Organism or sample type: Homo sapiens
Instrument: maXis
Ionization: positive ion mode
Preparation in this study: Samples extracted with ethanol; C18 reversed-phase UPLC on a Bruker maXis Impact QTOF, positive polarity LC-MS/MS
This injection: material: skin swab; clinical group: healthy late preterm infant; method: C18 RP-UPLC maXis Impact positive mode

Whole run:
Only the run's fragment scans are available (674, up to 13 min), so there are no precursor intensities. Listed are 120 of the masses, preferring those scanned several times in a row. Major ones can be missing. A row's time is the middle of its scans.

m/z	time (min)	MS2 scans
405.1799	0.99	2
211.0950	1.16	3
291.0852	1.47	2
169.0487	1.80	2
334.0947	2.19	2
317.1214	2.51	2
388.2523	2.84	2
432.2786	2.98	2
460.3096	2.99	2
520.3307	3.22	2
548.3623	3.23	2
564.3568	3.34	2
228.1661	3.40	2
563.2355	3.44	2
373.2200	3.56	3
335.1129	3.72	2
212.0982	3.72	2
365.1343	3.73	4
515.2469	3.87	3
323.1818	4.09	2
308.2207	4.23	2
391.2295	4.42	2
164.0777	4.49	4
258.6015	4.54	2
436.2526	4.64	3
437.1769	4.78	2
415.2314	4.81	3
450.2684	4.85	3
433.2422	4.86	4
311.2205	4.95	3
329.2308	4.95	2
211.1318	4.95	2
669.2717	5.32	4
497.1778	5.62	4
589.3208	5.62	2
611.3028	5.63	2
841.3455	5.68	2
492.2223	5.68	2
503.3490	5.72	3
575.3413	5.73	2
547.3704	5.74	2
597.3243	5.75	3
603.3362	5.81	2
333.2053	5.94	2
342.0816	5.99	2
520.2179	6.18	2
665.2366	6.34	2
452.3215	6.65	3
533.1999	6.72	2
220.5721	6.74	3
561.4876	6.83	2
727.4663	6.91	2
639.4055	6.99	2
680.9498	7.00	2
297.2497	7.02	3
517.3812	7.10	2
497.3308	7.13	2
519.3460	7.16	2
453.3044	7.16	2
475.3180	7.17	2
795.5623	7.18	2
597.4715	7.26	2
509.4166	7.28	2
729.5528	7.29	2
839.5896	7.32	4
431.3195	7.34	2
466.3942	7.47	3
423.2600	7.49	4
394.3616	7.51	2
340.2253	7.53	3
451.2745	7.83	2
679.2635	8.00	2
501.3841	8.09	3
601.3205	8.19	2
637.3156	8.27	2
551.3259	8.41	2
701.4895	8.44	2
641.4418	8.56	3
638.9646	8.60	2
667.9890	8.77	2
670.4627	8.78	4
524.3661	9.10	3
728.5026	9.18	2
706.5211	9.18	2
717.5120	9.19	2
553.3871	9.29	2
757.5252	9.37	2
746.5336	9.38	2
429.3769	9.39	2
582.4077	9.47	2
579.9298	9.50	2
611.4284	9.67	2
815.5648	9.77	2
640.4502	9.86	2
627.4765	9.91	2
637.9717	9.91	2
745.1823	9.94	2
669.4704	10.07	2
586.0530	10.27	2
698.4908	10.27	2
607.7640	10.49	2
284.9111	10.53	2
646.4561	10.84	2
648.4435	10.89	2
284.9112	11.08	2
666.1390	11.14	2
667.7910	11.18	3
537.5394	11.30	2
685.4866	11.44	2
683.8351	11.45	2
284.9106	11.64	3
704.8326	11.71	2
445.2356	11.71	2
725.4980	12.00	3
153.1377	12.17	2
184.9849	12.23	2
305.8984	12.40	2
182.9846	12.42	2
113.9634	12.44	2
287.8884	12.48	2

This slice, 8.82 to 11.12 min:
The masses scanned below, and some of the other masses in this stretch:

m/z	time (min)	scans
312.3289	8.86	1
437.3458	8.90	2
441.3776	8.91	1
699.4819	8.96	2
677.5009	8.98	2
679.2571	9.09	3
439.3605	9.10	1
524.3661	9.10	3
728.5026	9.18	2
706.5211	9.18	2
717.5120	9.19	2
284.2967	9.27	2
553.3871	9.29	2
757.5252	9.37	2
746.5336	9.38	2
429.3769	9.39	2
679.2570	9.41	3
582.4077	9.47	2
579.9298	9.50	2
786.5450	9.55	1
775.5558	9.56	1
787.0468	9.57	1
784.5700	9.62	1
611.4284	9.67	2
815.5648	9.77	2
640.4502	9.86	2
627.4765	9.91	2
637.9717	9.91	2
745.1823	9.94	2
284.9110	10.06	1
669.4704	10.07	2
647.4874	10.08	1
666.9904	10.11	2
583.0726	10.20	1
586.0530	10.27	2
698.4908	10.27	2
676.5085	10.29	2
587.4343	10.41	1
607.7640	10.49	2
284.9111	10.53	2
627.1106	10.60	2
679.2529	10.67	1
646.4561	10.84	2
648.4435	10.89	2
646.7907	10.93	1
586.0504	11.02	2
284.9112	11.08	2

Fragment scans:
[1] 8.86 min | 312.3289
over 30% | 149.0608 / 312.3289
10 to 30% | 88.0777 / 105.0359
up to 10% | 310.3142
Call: Ion formula C20H42NO+; adduct and structure open. A better scan would help confirm this.

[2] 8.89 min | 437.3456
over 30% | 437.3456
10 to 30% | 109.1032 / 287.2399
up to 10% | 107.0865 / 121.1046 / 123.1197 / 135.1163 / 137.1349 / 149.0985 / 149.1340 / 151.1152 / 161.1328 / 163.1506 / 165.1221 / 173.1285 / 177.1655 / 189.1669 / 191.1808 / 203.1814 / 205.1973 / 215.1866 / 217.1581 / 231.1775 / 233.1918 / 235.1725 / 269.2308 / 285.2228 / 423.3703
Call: Ion formula C30H45O2+; adduct and structure open. A better scan would help confirm this. Estimated probability 0.98.
Assigned peaks:
- m/z 437.3456 C30H45O2+ (precursor)
- m/z 287.2399 C20H31O+
- m/z 285.2228 C20H29O+
- m/z 235.1725 C15H23O2+
- m/z 233.1918 C16H25O+
- m/z 231.1775 C16H23O+
- m/z 217.1581 C15H21O+
- m/z 205.1973 C15H25+
- m/z 203.1814 C15H23+
- m/z 191.1808 C14H23+
- m/z 177.1655 C13H21+
- m/z 161.1328 C12H17+
- m/z 149.1340 C11H17+
- m/z 135.1163 C10H15+
- m/z 109.1032 C8H13+
- m/z 107.0865 C8H11+
Possible structures for C30H44O2 [M+H]+ (probability):
- CC1CCC2(C)CCC3(C)C(=CC(=O)C4C5(C)C=CC(=O)C(C)(C)C5CCC43C)C2C1C (in silico) (8%)
- CC1(C)CCC2(C)CCC3(C)C(=CC(=O)C4C5(C)C=CC(=O)C(C)(C)C5CCC43C)C2C1 (in silico) (5%)
- other (87%)

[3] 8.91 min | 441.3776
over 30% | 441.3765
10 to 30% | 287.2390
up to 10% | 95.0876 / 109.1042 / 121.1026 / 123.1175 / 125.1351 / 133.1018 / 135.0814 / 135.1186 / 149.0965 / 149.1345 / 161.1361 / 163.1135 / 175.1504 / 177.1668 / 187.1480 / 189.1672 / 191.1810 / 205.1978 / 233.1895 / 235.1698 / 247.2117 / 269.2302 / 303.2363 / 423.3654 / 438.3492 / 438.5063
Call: [M+H]+ of C30H48O2, probably 11-oxo-alpha-amyrin, CC1CCC2(C)CCC3(C)C(=CC(=O)C4C5(C)CCC(O)C(C)(C)C5CCC43C)C2C1C. Estimated probability 0.71. Class: Prenol lipids.
Assigned peaks:
- m/z 441.3765 C30H49O2+ (precursor)
- m/z 423.3654 C30H47O+
- m/z 287.2390 C20H31O+
- m/z 235.1698 C15H23O2+
- m/z 233.1895 C16H25O+
- m/z 205.1978 C15H25+
- m/z 191.1810 C14H23+
- m/z 187.1480 C14H19+
- m/z 175.1504 C13H19+
- m/z 163.1135 C11H15O+
- m/z 149.1345 C11H17+
- m/z 149.0965 C10H13O+
- m/z 135.1186 C10H15+
- m/z 135.0814 C9H11O+
- m/z 133.1018 C10H13+
- m/z 123.1175 C9H15+
- m/z 121.1026 C9H13+
- m/z 95.0876 C7H11+
Possible structures for C30H48O2 [M+H]+ (probability):
- 11-oxo-alpha-amyrin, CC1CCC2(C)CCC3(C)C(=CC(=O)C4C5(C)CCC(O)C(C)(C)C5CCC43C)C2C1C (71%)
- 11-oxo-beta-amyrin, CC1(C)CCC2(C)CCC3(C)C(=CC(=O)C4C5(C)CCC(O)C(C)(C)C5CCC43C)C2C1 (16%)
- other (13%)

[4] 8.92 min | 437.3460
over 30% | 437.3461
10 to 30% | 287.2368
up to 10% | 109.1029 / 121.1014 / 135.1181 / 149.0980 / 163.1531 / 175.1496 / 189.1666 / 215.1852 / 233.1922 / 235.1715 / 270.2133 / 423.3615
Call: Ion formula C30H45O2+; adduct and structure open. A better scan would help confirm this. Estimated probability 0.97.
Assigned peaks:
- m/z 437.3461 C30H45O2+ (precursor)
- m/z 287.2368 C20H31O+
- m/z 235.1715 C15H23O2+
- m/z 233.1922 C16H25O+
- m/z 175.1496 C13H19+
- m/z 149.0980 C10H13O+
- m/z 135.1181 C10H15+
- m/z 121.1014 C9H13+
- m/z 109.1029 C8H13+
Possible structures for C30H44O2 [M+H]+ (probability):
- CC1CCC2(C)CCC3(C)C(=CC(=O)C4C5(C)C=CC(=O)C(C)(C)C5CCC43C)C2C1C (in silico) (5%)
- CC1(C)CCC2(C)CCC3(C)C(C(=O)C=C4C5(C)C=CC(=O)C(C)(C)C5CCC43C)C2C1 (5%)
- CC1(C)CCC2(C)CCC3(C)C(=CC(=O)C4C5(C)C=CC(=O)C(C)(C)C5CCC43C)C2C1 (in silico) (3%)
- other (87%)

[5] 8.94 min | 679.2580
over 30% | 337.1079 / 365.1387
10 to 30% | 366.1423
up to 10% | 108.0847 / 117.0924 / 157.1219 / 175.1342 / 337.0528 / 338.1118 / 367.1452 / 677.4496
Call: Formula candidates: C33H43O15+ 0.35; C26H48O18P+ 0.19; C31H44NaO15+ 0.14. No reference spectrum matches.

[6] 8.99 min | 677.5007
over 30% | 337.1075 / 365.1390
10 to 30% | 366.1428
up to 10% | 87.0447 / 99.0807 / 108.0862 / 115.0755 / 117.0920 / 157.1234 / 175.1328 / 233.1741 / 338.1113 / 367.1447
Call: Ion formula probably C37H70N2NaO7+. A better scan would help confirm this.

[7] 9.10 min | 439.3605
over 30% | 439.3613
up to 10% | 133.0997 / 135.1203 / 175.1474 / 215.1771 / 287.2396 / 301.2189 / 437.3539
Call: Ion formula C30H47O2+; adduct and structure open. A better scan would help confirm this. Estimated probability 0.97.
Assigned peaks:
- m/z 301.2189 C20H29O2+
- m/z 287.2396 C20H31O+
- m/z 175.1474 C13H19+
- m/z 133.0997 C10H13+

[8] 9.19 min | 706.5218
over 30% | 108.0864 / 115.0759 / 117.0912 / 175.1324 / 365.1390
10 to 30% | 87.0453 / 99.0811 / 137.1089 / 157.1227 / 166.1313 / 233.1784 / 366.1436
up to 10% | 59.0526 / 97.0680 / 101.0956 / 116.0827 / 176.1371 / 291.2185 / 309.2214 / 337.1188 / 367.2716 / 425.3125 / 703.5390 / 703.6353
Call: Ion formula probably C41H73NO6P+. This ion alone may not settle the call. Estimated probability 0.72.
Assigned peaks:
- m/z 337.1188 C17H22O5P+
- m/z 175.1324 C9H19O3+
- m/z 157.1227 C9H17O2+
- m/z 117.0912 C6H13O2+
- m/z 115.0759 C6H11O2+
- m/z 101.0956 C6H13O+
- m/z 99.0811 C6H11O+
- m/z 87.0453 C4H7O2+

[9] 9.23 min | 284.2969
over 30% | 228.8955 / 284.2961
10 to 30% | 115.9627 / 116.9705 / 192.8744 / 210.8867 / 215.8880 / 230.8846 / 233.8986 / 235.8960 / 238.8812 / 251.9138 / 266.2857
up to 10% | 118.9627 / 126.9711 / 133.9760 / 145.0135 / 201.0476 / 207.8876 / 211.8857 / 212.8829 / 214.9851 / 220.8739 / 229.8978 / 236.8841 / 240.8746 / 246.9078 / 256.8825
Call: Ion formula probably C18H38NO+. A better scan would help confirm this. Much of the strong signal is not assigned to this ion.

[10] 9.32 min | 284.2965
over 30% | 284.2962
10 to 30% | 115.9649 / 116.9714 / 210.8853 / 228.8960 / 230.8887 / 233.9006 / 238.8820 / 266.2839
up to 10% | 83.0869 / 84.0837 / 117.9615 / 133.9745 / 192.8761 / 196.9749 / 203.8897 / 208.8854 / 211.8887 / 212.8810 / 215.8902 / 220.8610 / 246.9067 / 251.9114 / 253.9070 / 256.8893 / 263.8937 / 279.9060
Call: Likely inorganic or metal-containing ion. Estimated probability 0.80.

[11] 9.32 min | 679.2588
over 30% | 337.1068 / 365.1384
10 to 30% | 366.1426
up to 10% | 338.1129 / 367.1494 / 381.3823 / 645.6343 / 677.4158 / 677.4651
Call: Formula candidates: C33H43O15+ 0.44; C31H44NaO15+ 0.10. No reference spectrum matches.

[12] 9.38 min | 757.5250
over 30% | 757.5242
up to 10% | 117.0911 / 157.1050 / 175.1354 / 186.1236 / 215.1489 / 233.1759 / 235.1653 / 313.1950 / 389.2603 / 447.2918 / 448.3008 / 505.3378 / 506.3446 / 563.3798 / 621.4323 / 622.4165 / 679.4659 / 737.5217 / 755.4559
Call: Ion formula probably C42H75N2NaO6P+. This ion alone may not settle the call. Estimated probability 0.86.
Assigned peaks:
- m/z 757.5242 C42H75N2NaO6P+ (precursor)
- m/z 622.4165 C33H62NNaO6P+
- m/z 186.1236 C11H17NNa+
- m/z 117.0911 C6H13O2+

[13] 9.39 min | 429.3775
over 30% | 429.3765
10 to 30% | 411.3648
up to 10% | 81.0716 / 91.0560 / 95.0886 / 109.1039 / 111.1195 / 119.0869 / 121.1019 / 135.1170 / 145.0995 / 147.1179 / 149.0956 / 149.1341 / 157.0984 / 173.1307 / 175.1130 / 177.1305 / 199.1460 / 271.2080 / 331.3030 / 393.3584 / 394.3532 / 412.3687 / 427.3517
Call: Tentatively CCC(CCC(C)C1CCC2C3C(=O)C=C4CC(O)CCC4(C)C3CCC12C)C(C)C or a related isomer (C29H48O2, [M+H]+). Estimated probability 0.51. Class: Steroids and steroid derivatives.
Assigned peaks:
- m/z 429.3765 C29H49O2+ (precursor)
- m/z 411.3648 C29H47O+
- m/z 331.3030 C23H39O+
- m/z 271.2080 C19H27O+
- m/z 175.1130 C12H15O+
- m/z 149.1341 C11H17+
- m/z 149.0956 C10H13O+
- m/z 147.1179 C11H15+
- m/z 135.1170 C10H15+
- m/z 121.1019 C9H13+
- m/z 119.0869 C9H11+
- m/z 91.0560 C7H7+
- m/z 81.0716 C6H9+
Possible structures for C29H48O2 [M+H]+ (probability):
- CCC(CCC(C)C1CCC2C3C(=O)C=C4CC(O)CCC4(C)C3CCC12C)C(C)C (35%)
- CCC(CCC(C)C1CCC2C3C(C=O)=C4CC(O)CCC4(C)C3CCC12C)C(C)C (7%)
- Stigmastane-3,6-dione, CCC(CCC(C)C1CCC2C3CC(=O)C4CC(=O)CCC4(C)C3CCC12C)C(C)C (5%)
- other (53%)

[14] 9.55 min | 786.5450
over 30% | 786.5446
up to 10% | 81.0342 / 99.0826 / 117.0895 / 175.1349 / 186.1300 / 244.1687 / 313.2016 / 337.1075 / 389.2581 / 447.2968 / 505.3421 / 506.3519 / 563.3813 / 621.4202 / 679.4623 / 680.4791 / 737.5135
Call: Likely the lipid PC O-36:6 (C44H78NO7P, [M+Na]+). This ion alone may not settle the call. Estimated probability 0.73.
Assigned peaks:
- m/z 786.5446 C44H78NNaO7P+ (precursor)
- m/z 186.1300 C13H16N+
- m/z 175.1349 C9H19O3+
- m/z 117.0895 C6H13O2+
- m/z 81.0342 C5H5O+

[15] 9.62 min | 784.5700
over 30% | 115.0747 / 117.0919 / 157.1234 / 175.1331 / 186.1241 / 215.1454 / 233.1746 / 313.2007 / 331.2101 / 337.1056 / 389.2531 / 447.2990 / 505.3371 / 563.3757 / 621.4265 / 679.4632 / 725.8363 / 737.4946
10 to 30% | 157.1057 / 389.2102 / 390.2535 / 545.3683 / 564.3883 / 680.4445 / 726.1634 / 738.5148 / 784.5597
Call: Ion formula probably C44H83NO6PS+. A better scan would help confirm this.

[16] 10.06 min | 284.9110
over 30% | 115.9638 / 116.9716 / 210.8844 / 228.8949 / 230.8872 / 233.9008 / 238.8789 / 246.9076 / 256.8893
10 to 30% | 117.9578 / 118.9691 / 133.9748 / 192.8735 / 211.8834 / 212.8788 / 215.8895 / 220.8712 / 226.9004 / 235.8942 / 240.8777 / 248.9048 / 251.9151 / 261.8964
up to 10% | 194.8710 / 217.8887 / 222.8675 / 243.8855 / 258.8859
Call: Likely inorganic or metal-containing ion. Estimated probability 0.80.

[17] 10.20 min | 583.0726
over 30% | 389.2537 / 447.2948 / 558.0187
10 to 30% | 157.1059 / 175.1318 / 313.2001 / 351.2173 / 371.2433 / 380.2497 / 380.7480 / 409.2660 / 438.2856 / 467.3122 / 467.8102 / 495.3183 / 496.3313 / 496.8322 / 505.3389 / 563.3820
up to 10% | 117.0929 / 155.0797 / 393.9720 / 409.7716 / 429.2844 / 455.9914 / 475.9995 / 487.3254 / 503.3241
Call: Fragments with one fitting formula: 117.0929 C6H13O2+. No confident formula. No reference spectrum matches.

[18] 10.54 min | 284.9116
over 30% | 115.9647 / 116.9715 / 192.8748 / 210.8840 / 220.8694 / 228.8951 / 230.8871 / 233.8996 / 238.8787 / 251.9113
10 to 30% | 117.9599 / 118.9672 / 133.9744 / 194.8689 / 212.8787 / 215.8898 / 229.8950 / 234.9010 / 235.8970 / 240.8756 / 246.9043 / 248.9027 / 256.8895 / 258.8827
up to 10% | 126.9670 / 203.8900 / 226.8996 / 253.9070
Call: Likely inorganic or metal-containing ion. Estimated probability 0.80.

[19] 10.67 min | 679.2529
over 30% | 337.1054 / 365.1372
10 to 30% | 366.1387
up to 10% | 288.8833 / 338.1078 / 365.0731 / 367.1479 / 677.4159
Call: Formula candidates: C33H43O15+ 0.08. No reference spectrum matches.

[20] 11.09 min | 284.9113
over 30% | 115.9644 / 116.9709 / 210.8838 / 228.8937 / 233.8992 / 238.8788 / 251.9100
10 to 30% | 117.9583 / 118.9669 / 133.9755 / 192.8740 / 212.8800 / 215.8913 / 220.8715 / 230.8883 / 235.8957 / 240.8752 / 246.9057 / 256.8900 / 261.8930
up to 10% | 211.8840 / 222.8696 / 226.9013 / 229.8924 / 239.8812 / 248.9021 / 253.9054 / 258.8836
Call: Likely inorganic or metal-containing ion. Estimated probability 0.80.

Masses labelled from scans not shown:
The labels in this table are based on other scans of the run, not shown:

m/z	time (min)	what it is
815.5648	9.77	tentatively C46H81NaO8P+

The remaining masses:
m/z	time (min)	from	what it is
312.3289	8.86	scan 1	probably C20H42NO+
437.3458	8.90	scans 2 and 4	probably C30H45O2+
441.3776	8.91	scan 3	likely 11-oxo-alpha-amyrin, C30H48O2 [M+H]+
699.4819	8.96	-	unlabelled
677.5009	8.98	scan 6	tentatively C37H70N2NaO7+
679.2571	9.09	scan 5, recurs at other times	unlabelled (perhaps background, or a peak's tail)
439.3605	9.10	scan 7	probably C30H47O2+
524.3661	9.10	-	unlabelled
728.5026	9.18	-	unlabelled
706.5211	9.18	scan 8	tentatively C41H73NO6P+
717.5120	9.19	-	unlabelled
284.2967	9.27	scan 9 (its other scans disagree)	tentatively C18H38NO+ (the spectrum may be mixed)
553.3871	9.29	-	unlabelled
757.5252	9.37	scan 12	tentatively C42H75N2NaO6P+
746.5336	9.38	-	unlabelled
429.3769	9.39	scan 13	tentatively CCC(CCC(C)C1CCC2C3C(=O)C=C4CC(O)CCC4(C)C3CCC12C)C(C)C or an isomer, C29H48O2 [M+H]+
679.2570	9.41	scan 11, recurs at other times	unlabelled (perhaps background, or a peak's tail)
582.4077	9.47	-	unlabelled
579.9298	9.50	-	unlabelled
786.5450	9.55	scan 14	likely PC O-36:6, C44H78NO7P [M+Na]+
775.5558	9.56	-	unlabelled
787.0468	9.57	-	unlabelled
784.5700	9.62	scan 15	tentatively C44H83NO6PS+
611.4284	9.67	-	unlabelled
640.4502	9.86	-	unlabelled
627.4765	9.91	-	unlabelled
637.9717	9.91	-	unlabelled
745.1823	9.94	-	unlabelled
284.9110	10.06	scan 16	probably an inorganic or metal-containing ion
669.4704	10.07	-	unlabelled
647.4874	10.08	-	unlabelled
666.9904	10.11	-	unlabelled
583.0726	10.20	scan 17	unlabelled
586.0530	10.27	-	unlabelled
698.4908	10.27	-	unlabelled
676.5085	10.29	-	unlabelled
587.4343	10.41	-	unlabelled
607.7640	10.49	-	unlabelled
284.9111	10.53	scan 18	probably an inorganic or metal-containing ion
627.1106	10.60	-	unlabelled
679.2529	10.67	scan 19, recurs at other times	unlabelled (perhaps background, or a peak's tail)
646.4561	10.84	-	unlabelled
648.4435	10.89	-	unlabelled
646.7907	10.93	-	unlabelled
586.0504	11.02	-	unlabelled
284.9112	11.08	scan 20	probably an inorganic or metal-containing ion